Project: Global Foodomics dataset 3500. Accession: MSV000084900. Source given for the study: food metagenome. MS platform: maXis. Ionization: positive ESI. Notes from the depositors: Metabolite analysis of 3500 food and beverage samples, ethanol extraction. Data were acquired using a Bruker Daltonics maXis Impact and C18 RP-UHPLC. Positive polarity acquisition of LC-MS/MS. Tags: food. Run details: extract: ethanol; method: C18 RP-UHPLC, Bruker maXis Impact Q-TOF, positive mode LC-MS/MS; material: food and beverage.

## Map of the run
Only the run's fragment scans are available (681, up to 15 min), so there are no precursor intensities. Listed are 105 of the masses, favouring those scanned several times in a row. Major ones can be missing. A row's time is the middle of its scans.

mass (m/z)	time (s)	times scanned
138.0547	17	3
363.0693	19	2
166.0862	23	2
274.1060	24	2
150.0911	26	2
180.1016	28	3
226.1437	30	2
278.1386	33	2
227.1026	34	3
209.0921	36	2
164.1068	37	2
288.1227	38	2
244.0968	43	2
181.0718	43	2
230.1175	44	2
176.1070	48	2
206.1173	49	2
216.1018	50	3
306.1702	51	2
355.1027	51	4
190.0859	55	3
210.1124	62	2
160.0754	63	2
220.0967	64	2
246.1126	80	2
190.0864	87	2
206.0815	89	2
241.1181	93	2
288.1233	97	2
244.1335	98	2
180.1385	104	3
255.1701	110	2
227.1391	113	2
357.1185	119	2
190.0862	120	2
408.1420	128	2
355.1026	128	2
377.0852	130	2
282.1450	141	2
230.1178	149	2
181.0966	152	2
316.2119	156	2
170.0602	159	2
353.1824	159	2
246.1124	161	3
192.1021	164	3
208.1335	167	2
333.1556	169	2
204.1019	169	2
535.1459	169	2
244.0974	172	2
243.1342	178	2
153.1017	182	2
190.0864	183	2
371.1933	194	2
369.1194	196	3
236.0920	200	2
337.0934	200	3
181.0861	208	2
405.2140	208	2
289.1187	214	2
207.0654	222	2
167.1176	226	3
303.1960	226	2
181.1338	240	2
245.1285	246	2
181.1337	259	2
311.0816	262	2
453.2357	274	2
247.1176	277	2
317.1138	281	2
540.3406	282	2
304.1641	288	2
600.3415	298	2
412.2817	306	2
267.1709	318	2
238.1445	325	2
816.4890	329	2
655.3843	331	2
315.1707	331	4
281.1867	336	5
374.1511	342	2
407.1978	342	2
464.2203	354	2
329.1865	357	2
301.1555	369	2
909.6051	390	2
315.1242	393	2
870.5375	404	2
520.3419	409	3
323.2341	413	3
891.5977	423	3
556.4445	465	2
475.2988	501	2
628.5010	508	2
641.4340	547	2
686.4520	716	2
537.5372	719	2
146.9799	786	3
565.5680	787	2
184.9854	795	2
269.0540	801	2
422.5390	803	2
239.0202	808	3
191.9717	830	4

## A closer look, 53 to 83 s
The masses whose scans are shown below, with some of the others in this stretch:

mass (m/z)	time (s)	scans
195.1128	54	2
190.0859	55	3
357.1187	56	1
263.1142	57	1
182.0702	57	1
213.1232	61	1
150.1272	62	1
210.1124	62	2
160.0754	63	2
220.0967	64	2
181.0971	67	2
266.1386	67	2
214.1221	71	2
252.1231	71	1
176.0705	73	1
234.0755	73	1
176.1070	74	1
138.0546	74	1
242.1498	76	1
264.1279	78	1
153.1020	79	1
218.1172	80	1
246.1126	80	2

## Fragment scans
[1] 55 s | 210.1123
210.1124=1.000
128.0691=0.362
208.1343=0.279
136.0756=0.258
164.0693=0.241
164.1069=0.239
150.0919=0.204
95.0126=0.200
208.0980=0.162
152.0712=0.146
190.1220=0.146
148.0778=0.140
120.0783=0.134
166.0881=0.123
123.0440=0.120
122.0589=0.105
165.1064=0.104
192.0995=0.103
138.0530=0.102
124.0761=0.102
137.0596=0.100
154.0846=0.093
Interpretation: Composition C11H16NO3+; not identified further.

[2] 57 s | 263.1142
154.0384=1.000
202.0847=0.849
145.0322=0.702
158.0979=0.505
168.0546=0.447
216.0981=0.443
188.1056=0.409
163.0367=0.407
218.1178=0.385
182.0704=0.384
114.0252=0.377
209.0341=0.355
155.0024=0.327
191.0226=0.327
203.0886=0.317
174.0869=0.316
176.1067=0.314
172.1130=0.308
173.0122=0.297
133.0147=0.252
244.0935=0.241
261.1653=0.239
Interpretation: No formula scored well. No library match.

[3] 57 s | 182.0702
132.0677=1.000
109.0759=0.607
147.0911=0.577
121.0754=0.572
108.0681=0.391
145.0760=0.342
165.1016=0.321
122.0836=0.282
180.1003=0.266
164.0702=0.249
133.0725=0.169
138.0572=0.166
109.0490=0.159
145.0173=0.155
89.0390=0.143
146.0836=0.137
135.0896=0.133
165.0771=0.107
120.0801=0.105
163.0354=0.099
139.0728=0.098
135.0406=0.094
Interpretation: Low-mass fragments fit 145.0760 C9H9N2+, 109.0759 C6H9N2+, 89.0390 C7H5+. No formula scored well. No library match.

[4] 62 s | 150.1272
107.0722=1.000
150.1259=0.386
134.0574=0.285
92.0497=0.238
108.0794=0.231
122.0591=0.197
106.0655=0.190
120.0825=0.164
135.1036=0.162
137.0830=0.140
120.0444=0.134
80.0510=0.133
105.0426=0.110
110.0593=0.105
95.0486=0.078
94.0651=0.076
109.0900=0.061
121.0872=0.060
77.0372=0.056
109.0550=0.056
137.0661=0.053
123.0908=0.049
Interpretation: Best ion formula, uncertain: C10H16N+.
Assigned peaks:
150.1259 C10H16N+ precursor
135.1036 C9H13N+•
107.0722 C7H9N+•
106.0655 C7H8N+
94.0651 C6H8N+
92.0497 C6H6N+

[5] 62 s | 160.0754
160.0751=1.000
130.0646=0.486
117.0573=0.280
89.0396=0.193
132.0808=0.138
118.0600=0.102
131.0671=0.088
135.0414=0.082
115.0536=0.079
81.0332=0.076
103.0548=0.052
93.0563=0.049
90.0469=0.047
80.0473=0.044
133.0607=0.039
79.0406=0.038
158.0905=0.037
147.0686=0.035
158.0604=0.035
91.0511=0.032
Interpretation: Tentatively quinolin-4-ylmethanol, OCc1ccnc2ccccc12 or a related isomer (C10H9NO, [M+H]+). Likely class: Quinolines and derivatives.
Candidates for C10H9NO [M+H]+, with the chance of each:
quinolin-4-ylmethanol, OCc1ccnc2ccccc12, p=0.44
none of these, p=0.56
Assigned peaks:
160.0751 C10H10NO+ precursor
132.0808 C9H10N+
130.0646 C9H8N+
117.0573 C8H7N+•
115.0536 C9H7+
103.0548 C8H7+
93.0563 C6H7N+•
81.0332 C5H5O+

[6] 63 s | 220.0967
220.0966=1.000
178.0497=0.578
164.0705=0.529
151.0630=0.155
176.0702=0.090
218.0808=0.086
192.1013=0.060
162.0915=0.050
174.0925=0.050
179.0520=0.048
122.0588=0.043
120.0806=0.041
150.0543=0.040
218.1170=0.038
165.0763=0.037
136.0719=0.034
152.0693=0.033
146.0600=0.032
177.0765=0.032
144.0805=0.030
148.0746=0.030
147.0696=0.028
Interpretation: Composition C12H14NO3+; not identified further.
Assigned peaks:
220.0966 C12H14NO3+ precursor
192.1013 C11H14NO2+
178.0497 C9H8NO3+
176.0702 C10H10NO2+
164.0705 C9H10NO2+
162.0915 C10H12NO+
151.0630 C8H9NO2+•
150.0543 C8H8NO2+
148.0746 C9H10NO+
146.0600 C9H8NO+
144.0805 C10H10N+
120.0806 C8H10N+

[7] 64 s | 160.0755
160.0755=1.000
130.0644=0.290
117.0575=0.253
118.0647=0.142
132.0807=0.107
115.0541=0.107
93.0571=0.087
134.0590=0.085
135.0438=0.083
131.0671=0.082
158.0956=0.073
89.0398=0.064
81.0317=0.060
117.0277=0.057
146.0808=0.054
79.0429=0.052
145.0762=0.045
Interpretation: Best ion formula, uncertain: C10H10NO+. The call may need more than this one scan.
Assigned peaks:
160.0755 C10H10NO+ precursor
134.0590 C8H8NO+
132.0807 C9H10N+
130.0644 C9H8N+
118.0647 C8H8N+
117.0575 C8H7N+•
115.0541 C9H7+
93.0571 C6H7N+•

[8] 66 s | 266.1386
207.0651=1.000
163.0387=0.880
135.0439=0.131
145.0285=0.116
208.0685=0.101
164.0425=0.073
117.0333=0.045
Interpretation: Putatively Caffeoylcholine (C14H20NO4, [M]+): C[N+](C)(C)CCOC(=O)C=Cc1ccc(O)c(O)c1.
Assigned peaks:
207.0651 C11H11O4+ (*CCOC(=O)C=Cc1ccc(O)c(O)c1)
163.0387 C9H7O3+ caffeoyl acylium
145.0285 C9H5O2+
135.0439 C8H7O2+ (*C=Cc1ccc(O)c(O)c1)
117.0333 C8H5O+

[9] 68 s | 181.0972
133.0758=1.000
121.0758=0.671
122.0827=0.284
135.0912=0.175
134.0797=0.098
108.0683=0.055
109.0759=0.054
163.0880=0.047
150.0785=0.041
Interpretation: Composition C9H13N2O2+; not identified further.
Assigned peaks:
135.0912 C8H11N2+
133.0758 C8H9N2+
121.0758 C7H9N2+
109.0759 C6H9N2+

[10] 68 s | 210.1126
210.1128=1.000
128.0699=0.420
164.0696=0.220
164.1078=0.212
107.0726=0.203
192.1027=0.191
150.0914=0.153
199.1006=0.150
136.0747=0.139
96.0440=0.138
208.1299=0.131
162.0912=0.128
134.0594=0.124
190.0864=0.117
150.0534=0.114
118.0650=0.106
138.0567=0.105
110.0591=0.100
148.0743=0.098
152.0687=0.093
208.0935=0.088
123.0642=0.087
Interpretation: Ion C11H16NO3+, likely [M+H]+ of C11H15NO3; structure open.
Candidates for C11H15NO3 [M+H]+, with the chance of each:
p-Lactophenetide, CCOc1ccc(NC(=O)C(C)O)cc1, p=0.47
none of these, p=0.53
Assigned peaks:
210.1128 C11H16NO3+ precursor
192.1027 C11H14NO2+
164.1078 C10H14NO+
164.0696 C9H10NO2+
162.0912 C10H12NO+
150.0914 C9H12NO+
136.0747 C8H10NO+
134.0594 C8H8NO+
128.0699 C6H10NO2+
118.0650 C8H8N+
110.0591 C6H8NO+
107.0726 C7H9N+•
96.0440 C5H6NO+

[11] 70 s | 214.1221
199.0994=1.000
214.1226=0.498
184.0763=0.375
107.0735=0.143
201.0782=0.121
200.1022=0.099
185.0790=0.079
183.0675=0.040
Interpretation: Formula candidates: C14H16NO+ 0.67. Top candidate: [M+H]+ of C14H15NO. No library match.

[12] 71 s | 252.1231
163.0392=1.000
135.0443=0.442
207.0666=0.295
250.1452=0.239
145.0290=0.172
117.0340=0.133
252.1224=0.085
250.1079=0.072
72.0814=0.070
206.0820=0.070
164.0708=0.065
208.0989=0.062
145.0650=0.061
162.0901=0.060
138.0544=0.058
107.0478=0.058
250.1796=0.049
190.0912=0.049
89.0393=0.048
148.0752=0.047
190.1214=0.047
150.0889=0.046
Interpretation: Composition C13H18NO4+; not identified further. Likely class: Cinnamic acids and derivatives.
Assigned peaks:
252.1224 C13H18NO4+ precursor
206.0820 C11H12NO3+
190.1214 C12H16NO+
164.0708 C9H10NO2+
163.0392 C9H7O3+
162.0901 C10H12NO+
148.0752 C9H10NO+
145.0650 C10H9O+
138.0544 C7H8NO2+
135.0443 C8H7O2+
117.0340 C8H5O+
89.0393 C7H5+
72.0814 C4H10N+

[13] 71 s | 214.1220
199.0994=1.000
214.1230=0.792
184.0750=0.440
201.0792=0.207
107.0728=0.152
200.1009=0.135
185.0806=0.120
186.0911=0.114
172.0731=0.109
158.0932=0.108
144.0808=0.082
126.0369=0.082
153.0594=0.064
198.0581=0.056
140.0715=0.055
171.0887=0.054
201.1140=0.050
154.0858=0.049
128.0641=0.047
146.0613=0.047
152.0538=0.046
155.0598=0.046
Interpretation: Neutral losses: C2H4 to 186.0911. Low-mass fragments fit 144.0808 C10H10N+. Formula candidates: C14H16NO+ 0.40. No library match.

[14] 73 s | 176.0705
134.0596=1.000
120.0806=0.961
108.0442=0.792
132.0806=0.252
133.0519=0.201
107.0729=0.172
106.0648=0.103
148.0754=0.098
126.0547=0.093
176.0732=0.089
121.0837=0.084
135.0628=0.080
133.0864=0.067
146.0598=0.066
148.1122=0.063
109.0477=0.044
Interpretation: Composition C10H10NO2+; not identified further.
Assigned peaks:
148.0754 C9H10NO+
146.0598 C9H8NO+
134.0596 C8H8NO+
133.0519 C8H7NO+•
132.0806 C9H10N+
126.0547 C6H8NO2+
120.0806 C8H10N+
108.0442 C6H6NO+
107.0729 C7H9N+•
106.0648 C7H8N+

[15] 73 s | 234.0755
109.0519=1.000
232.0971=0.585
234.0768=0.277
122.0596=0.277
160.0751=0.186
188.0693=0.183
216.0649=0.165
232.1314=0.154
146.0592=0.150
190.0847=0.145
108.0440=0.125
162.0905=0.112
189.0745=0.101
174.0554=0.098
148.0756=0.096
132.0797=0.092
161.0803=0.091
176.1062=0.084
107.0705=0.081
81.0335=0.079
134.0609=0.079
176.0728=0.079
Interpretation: Best ion formula, uncertain: C12H12NO4+.
Assigned peaks:
234.0768 C12H12NO4+ precursor
216.0649 C12H10NO3+
188.0693 C11H10NO2+
174.0554 C10H8NO2+
162.0905 C10H12NO+
160.0751 C10H10NO+
148.0756 C9H10NO+
146.0592 C9H8NO+
134.0609 C8H8NO+
132.0797 C9H10N+
122.0596 C7H8NO+
109.0519 C6H7NO+•
108.0440 C6H6NO+
81.0335 C5H5O+

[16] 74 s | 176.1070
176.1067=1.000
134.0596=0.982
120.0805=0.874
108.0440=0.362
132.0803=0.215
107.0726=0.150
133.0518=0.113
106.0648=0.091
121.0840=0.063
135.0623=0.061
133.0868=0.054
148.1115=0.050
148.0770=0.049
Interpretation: Composition C11H14NO+; not identified further.
Assigned peaks:
176.1067 C11H14NO+ precursor
148.1115 C10H14N+
134.0596 C8H8NO+
133.0518 C8H7NO+•
132.0803 C9H10N+
120.0805 C8H10N+
108.0440 C6H6NO+
107.0726 C7H9N+•
106.0648 C7H8N+

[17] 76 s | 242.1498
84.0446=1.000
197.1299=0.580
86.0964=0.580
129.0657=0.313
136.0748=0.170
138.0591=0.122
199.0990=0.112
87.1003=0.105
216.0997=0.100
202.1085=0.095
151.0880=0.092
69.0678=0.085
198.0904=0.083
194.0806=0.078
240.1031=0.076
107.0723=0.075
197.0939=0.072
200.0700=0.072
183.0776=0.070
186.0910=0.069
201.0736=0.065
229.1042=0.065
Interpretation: Low-mass fragments fit 129.0657 C5H9N2O2+, 86.0964 C5H12N+, 84.0446 C4H6NO+. Possible markers: 84.0446 (glutamate or glutamine fragment). No formula scored well. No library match.

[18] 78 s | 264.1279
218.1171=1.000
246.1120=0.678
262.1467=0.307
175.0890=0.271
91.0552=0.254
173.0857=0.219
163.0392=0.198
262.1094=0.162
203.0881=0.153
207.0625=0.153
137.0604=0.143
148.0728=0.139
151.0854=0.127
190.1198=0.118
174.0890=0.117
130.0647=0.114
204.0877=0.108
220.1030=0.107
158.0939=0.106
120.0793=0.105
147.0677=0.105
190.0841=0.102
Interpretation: No formula scored well. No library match.

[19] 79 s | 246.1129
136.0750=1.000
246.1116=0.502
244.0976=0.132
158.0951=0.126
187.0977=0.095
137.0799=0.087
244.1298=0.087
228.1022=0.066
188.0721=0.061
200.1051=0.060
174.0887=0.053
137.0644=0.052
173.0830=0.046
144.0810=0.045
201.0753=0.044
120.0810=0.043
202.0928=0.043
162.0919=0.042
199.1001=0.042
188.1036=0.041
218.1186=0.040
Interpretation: Best ion formula, uncertain: C14H16NO3+.
Assigned peaks:
246.1116 C14H16NO3+ precursor
228.1022 C14H14NO2+
218.1186 C13H16NO2+
162.0919 C10H12NO+
144.0810 C10H10N+
136.0750 C8H10NO+
120.0810 C8H10N+

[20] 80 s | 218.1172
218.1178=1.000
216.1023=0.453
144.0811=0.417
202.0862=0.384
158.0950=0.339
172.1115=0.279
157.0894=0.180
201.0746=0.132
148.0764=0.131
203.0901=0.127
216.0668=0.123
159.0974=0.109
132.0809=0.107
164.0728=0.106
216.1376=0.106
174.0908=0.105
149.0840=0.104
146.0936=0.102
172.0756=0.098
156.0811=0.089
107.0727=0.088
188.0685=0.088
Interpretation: Composition C13H16NO2+; not identified further.
Assigned peaks:
218.1178 C13H16NO2+ precursor
202.0862 C12H12NO2+
174.0908 C11H12NO+
172.1115 C12H14N+
172.0756 C11H10NO+
157.0894 C11H11N+•
156.0811 C11H10N+
149.0840 C9H11NO+•
148.0764 C9H10NO+
144.0811 C10H10N+
132.0809 C9H10N+
107.0727 C7H9N+•

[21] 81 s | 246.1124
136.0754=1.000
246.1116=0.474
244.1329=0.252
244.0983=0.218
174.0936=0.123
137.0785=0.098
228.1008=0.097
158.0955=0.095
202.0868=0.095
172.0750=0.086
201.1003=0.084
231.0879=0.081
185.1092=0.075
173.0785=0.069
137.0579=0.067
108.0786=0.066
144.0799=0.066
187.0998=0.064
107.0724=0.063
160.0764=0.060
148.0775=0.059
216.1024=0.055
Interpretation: Formula candidates: C14H16NO3+ 0.93. Top candidate: [M+H]+ of C14H15NO3. Under C14H16NO3+: peaks explained: 228.1008 C14H14NO2+, 216.1024 C13H14NO2+, 202.0868 C12H12NO2+, 172.0750 C11H10NO+, 160.0764 C10H10NO+, 158.0955 C11H12N+, 144.0799 C10H10N+, 136.0754 C8H10NO+. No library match.

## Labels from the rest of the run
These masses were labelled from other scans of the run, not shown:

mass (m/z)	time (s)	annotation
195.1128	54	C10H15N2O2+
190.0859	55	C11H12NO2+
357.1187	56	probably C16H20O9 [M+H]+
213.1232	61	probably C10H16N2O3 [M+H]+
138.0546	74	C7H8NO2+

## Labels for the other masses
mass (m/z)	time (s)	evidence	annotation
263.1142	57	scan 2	no label
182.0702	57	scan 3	no label
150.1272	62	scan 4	tentatively C10H16N+
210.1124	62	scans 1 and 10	probably C11H15NO3 [M+H]+
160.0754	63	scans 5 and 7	tentatively quinolin-4-ylmethanol or an isomer, C10H9NO [M+H]+
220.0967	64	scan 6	C12H14NO3+
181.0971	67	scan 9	C9H13N2O2+
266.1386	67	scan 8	putatively Caffeoylcholine, C14H20NO4 [M]+
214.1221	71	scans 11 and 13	no label
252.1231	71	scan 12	C13H18NO4+
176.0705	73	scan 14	C10H10NO2+
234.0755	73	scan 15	tentatively C12H12NO4+
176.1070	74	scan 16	C11H14NO+
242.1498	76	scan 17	no label
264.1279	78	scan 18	no label
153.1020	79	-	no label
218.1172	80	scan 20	C13H16NO2+
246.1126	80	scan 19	tentatively C14H16NO3+